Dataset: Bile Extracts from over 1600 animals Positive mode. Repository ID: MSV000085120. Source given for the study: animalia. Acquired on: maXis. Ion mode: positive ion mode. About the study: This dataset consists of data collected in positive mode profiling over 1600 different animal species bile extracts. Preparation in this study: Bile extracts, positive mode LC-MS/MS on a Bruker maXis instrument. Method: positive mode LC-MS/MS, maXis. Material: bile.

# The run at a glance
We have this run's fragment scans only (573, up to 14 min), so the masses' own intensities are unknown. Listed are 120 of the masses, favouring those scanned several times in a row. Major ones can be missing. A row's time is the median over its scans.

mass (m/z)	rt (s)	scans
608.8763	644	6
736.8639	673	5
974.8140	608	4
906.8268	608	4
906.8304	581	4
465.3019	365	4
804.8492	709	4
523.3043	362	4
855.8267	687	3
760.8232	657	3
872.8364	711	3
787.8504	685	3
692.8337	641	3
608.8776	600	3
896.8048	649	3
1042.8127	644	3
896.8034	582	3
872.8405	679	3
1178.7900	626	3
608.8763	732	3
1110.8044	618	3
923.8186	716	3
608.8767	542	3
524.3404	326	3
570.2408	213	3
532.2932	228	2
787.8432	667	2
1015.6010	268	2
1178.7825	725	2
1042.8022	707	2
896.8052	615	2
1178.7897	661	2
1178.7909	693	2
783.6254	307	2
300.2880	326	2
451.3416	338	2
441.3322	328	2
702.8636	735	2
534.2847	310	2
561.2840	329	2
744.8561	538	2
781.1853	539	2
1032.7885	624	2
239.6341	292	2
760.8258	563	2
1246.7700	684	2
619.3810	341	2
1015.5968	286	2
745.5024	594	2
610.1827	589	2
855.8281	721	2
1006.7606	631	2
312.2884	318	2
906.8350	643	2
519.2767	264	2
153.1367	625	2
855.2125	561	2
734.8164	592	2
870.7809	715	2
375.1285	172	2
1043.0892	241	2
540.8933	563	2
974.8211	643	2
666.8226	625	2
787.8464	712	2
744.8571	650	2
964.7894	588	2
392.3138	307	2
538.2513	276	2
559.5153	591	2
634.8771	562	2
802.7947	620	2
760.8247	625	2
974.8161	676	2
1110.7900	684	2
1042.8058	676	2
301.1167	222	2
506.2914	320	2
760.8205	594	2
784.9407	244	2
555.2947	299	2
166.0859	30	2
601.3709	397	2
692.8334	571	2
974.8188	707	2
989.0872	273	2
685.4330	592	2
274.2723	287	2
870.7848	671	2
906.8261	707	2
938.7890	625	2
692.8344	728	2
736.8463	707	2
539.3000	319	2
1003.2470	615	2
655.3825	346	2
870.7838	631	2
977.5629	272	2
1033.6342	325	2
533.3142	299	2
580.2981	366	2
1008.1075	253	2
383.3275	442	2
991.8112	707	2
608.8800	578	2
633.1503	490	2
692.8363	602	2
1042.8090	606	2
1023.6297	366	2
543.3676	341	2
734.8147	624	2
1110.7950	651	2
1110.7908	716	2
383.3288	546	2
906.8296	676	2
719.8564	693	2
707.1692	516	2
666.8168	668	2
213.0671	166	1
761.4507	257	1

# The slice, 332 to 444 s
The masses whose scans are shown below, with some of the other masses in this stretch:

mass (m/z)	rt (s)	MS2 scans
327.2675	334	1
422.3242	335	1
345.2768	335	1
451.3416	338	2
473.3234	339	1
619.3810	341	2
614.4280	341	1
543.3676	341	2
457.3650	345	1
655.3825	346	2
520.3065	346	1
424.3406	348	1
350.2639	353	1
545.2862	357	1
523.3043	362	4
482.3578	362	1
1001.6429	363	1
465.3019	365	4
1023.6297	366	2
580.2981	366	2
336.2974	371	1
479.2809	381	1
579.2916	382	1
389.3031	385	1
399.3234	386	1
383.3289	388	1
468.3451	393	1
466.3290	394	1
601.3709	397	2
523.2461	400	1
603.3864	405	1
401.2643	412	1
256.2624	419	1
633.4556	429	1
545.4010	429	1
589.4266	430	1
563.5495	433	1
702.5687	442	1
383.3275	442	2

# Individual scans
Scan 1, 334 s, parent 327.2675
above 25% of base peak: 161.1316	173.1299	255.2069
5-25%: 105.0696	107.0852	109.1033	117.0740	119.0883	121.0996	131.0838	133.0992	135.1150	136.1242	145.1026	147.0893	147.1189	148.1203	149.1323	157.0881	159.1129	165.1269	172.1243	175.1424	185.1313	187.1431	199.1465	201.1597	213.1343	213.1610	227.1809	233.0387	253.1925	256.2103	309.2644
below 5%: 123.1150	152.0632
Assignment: Ion formula C23H35O+; adduct and structure open. Another ion of the same compound would help confirm this. Much of the strong signal is not assigned to this ion.

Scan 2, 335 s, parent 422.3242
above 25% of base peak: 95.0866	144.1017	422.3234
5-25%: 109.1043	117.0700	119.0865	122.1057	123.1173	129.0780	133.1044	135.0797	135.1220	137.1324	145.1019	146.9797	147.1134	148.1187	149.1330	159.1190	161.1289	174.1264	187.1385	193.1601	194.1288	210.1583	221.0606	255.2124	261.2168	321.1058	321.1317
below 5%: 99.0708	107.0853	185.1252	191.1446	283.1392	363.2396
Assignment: Best ion formula, uncertain: C25H44NO4+.

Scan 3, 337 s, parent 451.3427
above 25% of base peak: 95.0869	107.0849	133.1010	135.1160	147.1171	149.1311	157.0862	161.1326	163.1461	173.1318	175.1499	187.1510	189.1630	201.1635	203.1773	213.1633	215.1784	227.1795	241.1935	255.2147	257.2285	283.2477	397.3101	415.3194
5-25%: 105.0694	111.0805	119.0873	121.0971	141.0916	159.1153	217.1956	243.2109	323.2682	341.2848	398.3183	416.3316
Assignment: C27H46O5, [M+H]+, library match (level 2). SMILES CC(CCC(O)C(C)C(=O)O)C1CCC2C3C(O)CC4CC(O)CCC4(C)C3CCC12C.
Peak assignments:
95.0869 C7H11+
105.0694 C8H9+
107.0849 C8H11+
133.1010 C10H13+
135.1160 C10H15+
141.0916 C8H13O2+
147.1171 C11H15+
149.1311 C11H17+
157.0862 C8H13O3+
159.1153 C12H15+
161.1326 C12H17+
163.1461 C12H19+
173.1318 C13H17+
189.1630 C14H21+
201.1635 C15H21+
203.1773 C15H23+
213.1633 C16H21+
215.1784 C16H23+
217.1956 C16H25+
227.1795 C17H23+
241.1935 C18H25+
243.2109 C18H27+
257.2285 C19H29+ (C8H18O5 lost)
341.2848 C24H37O+
397.3101 C27H41O2+ (3 H2O lost)
415.3194 C27H43O3+ (2 H2O lost)

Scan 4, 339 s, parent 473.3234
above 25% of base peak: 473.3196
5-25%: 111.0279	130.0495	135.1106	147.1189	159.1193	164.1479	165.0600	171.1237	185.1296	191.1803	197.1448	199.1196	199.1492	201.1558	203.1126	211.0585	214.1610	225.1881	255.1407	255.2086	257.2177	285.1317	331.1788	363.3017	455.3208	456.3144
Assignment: Comes out with scan 3, and together they fit one molecule, C27H46O5, as [M+H]+ there and [M+Na]+ here. From this scan alone: Ion formula C29H45O5+; adduct and structure open. This scan alone may not settle the call.

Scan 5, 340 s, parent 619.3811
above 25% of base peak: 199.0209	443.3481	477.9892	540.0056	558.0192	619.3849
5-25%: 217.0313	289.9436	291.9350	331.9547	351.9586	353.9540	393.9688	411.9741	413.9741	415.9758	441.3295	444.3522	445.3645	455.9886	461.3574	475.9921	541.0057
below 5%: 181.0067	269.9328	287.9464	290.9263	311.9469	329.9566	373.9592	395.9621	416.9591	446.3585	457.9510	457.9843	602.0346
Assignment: Best ion formula, uncertain: C33H56NaO9+. Much of the strong signal is not assigned to this ion.

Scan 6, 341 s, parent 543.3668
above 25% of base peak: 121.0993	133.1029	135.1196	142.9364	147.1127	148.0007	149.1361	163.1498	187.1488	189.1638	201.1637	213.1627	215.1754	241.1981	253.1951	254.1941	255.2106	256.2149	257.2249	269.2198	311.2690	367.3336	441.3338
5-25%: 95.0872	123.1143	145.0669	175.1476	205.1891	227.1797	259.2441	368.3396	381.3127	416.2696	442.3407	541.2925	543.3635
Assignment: Best ion formula, uncertain: C33H51O6+.
Peak assignments:
95.0872 C7H11+
121.0993 C9H13+
175.1476 C13H19+
187.1488 C14H19+
189.1638 C14H21+
201.1637 C15H21+
213.1627 C16H21+
227.1797 C17H23+
253.1951 C19H25+
255.2106 C19H27+
257.2249 C19H29+
259.2441 C19H31+
367.3336 C27H43+ (C6H8O6 lost)
381.3127 C27H41O+ (C6H10O5 lost)
441.3338 C29H45O3+ (C4H6O3 lost)
543.3635 precursor

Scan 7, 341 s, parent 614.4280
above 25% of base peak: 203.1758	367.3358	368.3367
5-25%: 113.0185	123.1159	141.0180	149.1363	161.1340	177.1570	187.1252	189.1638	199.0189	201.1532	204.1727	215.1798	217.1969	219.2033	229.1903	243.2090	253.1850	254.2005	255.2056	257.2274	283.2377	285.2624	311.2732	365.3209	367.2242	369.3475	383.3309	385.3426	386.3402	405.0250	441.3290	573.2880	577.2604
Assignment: Likely formula C33H56O9 ([M+NH4]+, ion C33H60NO9+). Much of the strong signal is not assigned to this ion.

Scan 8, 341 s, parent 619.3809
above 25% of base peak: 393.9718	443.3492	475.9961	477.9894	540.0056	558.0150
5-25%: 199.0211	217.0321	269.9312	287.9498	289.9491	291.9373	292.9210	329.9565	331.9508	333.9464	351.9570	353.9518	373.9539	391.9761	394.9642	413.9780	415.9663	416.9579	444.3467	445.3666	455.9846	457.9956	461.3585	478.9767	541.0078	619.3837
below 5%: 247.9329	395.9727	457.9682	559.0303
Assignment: Appears at about the same time as scan 7, and together they fit one molecule, C33H56O9, as [M+NH4]+ there and [M+Na]+ here. Going by this scan only: Best ion formula, uncertain: C35H55O9+. This scan alone may not settle the call. Much of the strong signal is not assigned to this ion.

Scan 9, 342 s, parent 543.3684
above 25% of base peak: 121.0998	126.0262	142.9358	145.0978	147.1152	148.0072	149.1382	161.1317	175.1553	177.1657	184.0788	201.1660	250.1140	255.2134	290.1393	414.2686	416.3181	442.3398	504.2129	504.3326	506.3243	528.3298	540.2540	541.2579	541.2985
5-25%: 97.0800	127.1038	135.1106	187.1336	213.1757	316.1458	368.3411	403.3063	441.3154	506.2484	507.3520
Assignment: Best ion formula, uncertain: C33H51O6+. This scan alone may not settle the call. Much of the strong signal is not assigned to this ion.

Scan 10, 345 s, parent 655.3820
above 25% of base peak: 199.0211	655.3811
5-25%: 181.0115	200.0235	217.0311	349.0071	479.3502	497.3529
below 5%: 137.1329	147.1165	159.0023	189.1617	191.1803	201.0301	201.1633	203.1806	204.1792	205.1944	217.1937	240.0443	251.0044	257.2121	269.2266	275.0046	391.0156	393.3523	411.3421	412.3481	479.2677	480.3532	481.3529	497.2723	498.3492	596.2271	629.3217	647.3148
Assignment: Best ion formula, uncertain: C36H56NaO9+.
Peak assignments:
203.1806 C15H23+
217.0311 C6H10NaO7+
655.3811 precursor
Candidates for C36H56O9 [M+Na]+, with the chance of each:
Calenduloside E, CC1(C)CCC2(C(=O)O)CCC3(C)C(=CCC4C5(C)CCC(OC6OC(C(=O)O)C(O)C(O)C6O)C(C)(C)C5CCC43C)C2C1 (0.11)
other (0.89)

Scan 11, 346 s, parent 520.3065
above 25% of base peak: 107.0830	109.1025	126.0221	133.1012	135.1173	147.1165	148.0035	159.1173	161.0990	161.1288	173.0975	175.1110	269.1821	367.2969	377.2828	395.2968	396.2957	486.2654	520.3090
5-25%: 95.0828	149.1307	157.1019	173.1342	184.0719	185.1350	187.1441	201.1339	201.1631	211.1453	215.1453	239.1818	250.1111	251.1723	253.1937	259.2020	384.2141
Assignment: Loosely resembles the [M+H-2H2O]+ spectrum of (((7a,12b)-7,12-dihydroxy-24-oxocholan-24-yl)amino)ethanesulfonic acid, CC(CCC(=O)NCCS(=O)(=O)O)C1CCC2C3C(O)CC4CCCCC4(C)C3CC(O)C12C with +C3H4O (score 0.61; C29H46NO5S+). Low-mass fragments fit 135.1173 C10H15+, 109.1025 C8H13+.

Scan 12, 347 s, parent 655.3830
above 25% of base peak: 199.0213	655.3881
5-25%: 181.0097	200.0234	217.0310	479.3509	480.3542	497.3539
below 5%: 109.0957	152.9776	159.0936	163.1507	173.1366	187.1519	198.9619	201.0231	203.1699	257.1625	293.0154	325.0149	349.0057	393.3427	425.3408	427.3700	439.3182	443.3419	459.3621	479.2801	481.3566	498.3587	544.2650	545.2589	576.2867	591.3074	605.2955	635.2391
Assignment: Best ion formula, uncertain: C36H56NaO9+.
Peak assignments:
181.0097 C6H6NaO5+
217.0310 C6H10NaO7+
479.2801 C28H40NaO5+ (C8H16O4 lost)
497.3539 C30H50NaO4+ (C6H6O5 lost)
655.3881 precursor

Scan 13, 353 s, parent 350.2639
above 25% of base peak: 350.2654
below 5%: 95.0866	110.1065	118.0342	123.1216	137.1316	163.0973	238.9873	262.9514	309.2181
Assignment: Best ion formula, uncertain: C19H37NNaO3+. Another ion of the same compound would help confirm this.

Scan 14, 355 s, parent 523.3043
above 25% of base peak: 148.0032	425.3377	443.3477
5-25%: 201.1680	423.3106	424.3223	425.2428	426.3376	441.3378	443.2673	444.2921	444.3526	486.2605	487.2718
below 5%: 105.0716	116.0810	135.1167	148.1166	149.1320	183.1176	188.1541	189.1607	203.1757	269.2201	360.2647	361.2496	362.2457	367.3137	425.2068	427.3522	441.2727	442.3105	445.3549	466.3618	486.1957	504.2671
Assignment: Likely formula C27H48O6S ([M+Na]+, ion C27H48NaO6S+). This scan alone may not settle the call.
Peak assignments:
149.1320 C11H17+
201.1680 C12H25S+
425.3377 C27H46NaO2+ (H2O4S lost)
441.3378 C27H46NaO3+ (H2O3S lost)
443.3477 C27H48NaO3+ (SO3 lost)
Candidates for C27H48O6S [M+Na]+, with the chance of each:
CC(C)CCCC(C)C1CCC2C3C(O)CC4CC(OS(=O)(=O)O)CCC4(C)C3CC(O)C12C (in silico) (0.10)
CC(C)CCCC(C)C1CCC2C3CC(O)C4(O)CC(OS(=O)(=O)O)CCC4(C)C3CCC12C (0.04)
other (0.86)

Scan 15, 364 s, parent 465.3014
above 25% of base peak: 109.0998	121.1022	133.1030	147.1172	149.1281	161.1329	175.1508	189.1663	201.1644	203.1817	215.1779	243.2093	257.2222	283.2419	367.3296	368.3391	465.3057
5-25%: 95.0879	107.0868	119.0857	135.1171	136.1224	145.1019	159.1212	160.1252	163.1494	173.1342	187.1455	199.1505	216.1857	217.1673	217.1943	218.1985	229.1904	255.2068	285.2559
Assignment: Likely formula C27H48O6S ([M+H-2H2O]+, ion C27H45O4S+).
Peak assignments:
107.0868 C8H11+
109.0998 C8H13+
119.0857 C9H11+
121.1022 C9H13+
133.1030 C7H17S+
135.1171 C10H15+
145.1019 C11H13+
147.1172 C11H15+
159.1212 C9H19S+
161.1329 C12H17+
163.1494 C12H19+
173.1342 C10H21S+
175.1508 C10H23S+
189.1663 C11H25S+
199.1505 C12H23S+
201.1644 C15H21+
203.1817 C12H27S+
215.1779 C16H23+
217.1943 C16H25+
243.2093 C18H27+
285.2559 C21H33+ (C6H12O4S lost)
465.3057 precursor
Candidates for C27H48O6S [M+H-2H2O]+, with the chance of each:
CC(C)C(CCC(C)C1CCC2C3C(O)CC4CC(O)CCC4(C)C3CCC12C)OS(=O)(=O)O (0.17)
CC(CCCC(C)C1CCC2C3C(O)CC4CC(O)CCC4(C)C3CCC12C)COS(=O)(=O)O (in silico) (0.08)
other (0.75)

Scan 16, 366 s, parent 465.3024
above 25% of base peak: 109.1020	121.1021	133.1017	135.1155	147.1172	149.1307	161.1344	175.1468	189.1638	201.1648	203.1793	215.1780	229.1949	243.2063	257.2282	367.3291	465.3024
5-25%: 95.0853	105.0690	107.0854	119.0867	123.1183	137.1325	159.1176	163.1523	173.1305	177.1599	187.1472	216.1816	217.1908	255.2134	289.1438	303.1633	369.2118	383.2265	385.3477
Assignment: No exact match. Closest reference: 5beta-Cholestane-3alpha,7alpha,26-triol, CC(CO)CCCC(C)C1CCC2C3C(O)CC4CC(O)CCC4(C)C3CCC12C ([M+H-2H2O]+ 385.3465), shifted by +79.9568 (+O3S). That gives C27H45O4S+. Probably sulfate added; the site is not known. The link is tentative.
Peak assignments:
95.0853 C7H11+
105.0690 C8H9+
107.0854 C8H11+
109.1020 C8H13+
119.0867 C9H11+
121.1021 C9H13+
123.1183 C9H15+
133.1017 C10H13+
135.1155 C10H15+
137.1325 C10H17+
147.1172 C11H15+
149.1307 C11H17+
159.1176 C12H15+
161.1344 C9H21S+
173.1305 C13H17+
175.1468 C13H19+
187.1472 C14H19+
189.1638 C14H21+
203.1793 C15H23+
215.1780 C16H23+
229.1949 C17H25+
303.1633 C15H27O4S+ (C12H18 lost)
369.2118 C20H33O4S+ (C7H12 lost)
383.2265 C21H35O4S+ (C6H10 lost)
385.3477 C27H45O+ (SO3 lost)
465.3024 precursor

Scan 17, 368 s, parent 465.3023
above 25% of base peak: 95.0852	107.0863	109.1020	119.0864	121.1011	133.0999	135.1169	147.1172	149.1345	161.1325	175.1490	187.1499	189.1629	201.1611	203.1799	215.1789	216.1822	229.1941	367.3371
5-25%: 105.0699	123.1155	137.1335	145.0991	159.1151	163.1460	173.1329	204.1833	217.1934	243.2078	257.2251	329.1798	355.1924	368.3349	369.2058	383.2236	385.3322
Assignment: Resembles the [M+H-2H2O]+ spectrum of 5beta-Cholestane-3alpha,7alpha,26-triol (CC(CO)CCCC(C)C1CCC2C3C(O)CC4CC(O)CCC4(C)C3CCC12C, m/z 385.3465); the precursor differs by +O3S. That gives C27H45O4S+. Suggests sulfate added.
Peak assignments:
95.0852 C7H11+
105.0699 C8H9+
107.0863 C8H11+
109.1020 C8H13+
119.0864 C9H11+
121.1011 C9H13+
123.1155 C9H15+
133.0999 C10H13+
135.1169 C10H15+
137.1335 C10H17+
145.0991 C11H13+
147.1172 C11H15+
159.1151 C12H15+
161.1325 C12H17+
163.1460 C12H19+
173.1329 C13H17+
175.1490 C13H19+
189.1629 C14H21+
201.1611 C15H21+
203.1799 C15H23+
215.1789 C16H23+
217.1934 C16H25+
229.1941 C17H25+
243.2078 C18H27+
257.2251 C19H29+
329.1798 C17H29O4S+ (C10H16 lost)
355.1924 C19H31O4S+ (C8H14 lost)
369.2058 C20H33O4S+ (C7H12 lost)
383.2236 C21H35O4S+ (C6H10 lost)

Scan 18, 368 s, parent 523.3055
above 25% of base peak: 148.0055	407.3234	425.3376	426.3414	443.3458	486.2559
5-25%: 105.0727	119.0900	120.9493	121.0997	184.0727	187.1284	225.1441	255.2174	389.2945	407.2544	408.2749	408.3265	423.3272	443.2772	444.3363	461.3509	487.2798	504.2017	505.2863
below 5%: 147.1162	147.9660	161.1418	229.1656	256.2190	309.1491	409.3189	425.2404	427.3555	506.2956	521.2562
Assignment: Ion formula C27H48NaO6S+; adduct and structure open.
Peak assignments:
105.0727 C5H13S+
119.0900 C6H15S+
147.1162 C11H15+
225.1441 C11H22NaO3+
425.3376 C27H46NaO2+ (H2O4S lost)
427.3555 C27H48NaO2+ (O4S lost)
443.3458 C27H48NaO3+ (SO3 lost)

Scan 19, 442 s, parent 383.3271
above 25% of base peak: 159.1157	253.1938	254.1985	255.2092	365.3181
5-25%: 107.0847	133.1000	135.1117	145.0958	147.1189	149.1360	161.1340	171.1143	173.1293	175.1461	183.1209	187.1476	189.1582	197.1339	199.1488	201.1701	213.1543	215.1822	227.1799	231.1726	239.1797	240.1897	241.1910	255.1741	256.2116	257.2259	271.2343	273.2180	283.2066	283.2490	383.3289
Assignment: Ion formula C27H43O+; adduct and structure open.
Peak assignments:
107.0847 C8H11+
133.1000 C10H13+
159.1157 C12H15+
161.1340 C12H17+
175.1461 C13H19+
187.1476 C14H19+ (C13H24O lost)
197.1339 C15H17+ (C12H26O lost)
199.1488 C15H19+ (C12H24O lost)
227.1799 C17H23+ (C10H20O lost)
231.1726 C16H23O+ (C11H20 lost)
239.1797 C18H23+ (C9H20O lost)
253.1938 C19H25+ (C8H18O lost)
255.1741 C18H23O+ (C9H20 lost)
255.2092 C19H27+ (C8H16O lost)
257.2259 C19H29+ (C8H14O lost)
273.2180 C19H29O+ (C8H14 lost)
283.2066 C20H27O+ (C7H16 lost)
365.3181 C27H41+ (H2O lost)
383.3289 precursor

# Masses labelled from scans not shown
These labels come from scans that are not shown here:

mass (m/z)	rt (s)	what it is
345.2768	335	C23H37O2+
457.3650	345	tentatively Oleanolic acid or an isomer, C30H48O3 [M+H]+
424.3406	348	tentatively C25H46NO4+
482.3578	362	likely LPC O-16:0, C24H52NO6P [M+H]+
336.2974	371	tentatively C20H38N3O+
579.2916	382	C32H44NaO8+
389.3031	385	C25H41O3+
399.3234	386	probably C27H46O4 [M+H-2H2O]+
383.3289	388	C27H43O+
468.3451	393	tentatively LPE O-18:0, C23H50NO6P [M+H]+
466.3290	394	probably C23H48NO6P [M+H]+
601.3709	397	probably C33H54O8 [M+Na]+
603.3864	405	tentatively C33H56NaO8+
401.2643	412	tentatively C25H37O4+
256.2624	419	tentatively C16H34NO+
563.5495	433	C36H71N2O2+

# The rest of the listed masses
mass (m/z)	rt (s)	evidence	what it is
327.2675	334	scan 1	probably C23H35O+ (the spectrum may be mixed)
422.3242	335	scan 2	tentatively C25H44NO4+
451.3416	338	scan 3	putatively CC(CCC(O)C(C)C(=O)O)C1CCC2C3C(O)CC4CC(O)CCC4(C)C3CCC12C, C27H46O5 [M+H]+
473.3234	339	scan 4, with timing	probably C29H45O5+, though it may just be [M+Na]+ of the molecule that gives 451.3416 (C27H46O5)
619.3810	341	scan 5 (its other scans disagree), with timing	probably [M+Na]+ of the molecule that gives 614.4280 (C33H56O9)
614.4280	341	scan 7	probably C33H56O9 [M+NH4]+ (the spectrum may be mixed)
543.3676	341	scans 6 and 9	tentatively C33H51O6+
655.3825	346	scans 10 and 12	tentatively C36H56NaO9+
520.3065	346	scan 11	unassigned
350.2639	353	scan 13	tentatively C19H37NNaO3+
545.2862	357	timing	probably [M+2Na-H]+ of the molecule that gives 523.3043 (C27H48O6S)
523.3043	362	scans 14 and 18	probably C27H48O6S [M+Na]+
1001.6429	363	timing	probably [2M+H]+ of the molecule that gives 465.3019 (C27H48O6S)
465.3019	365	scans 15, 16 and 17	probably C27H48O6S [M+H-2H2O]+
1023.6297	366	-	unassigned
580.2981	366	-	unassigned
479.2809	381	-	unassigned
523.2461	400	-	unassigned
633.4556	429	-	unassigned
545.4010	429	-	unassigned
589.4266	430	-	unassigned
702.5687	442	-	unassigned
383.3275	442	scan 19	C27H43O+

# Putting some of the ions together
- At 341 s, 2 masses probably come from one molecule, C33H56O9: 614.4280 [M+NH4]+ and 619.3810 [M+Na]+.
- At 362 s, 2 masses probably come from one molecule, C27H48O6S: 523.3043 [M+Na]+ and 545.2862 [M+2Na-H]+.
- At 365 s, 2 masses probably come from one molecule, C27H48O6S: 465.3019 [M+H-2H2O]+ and 1001.6429 [2M+H]+.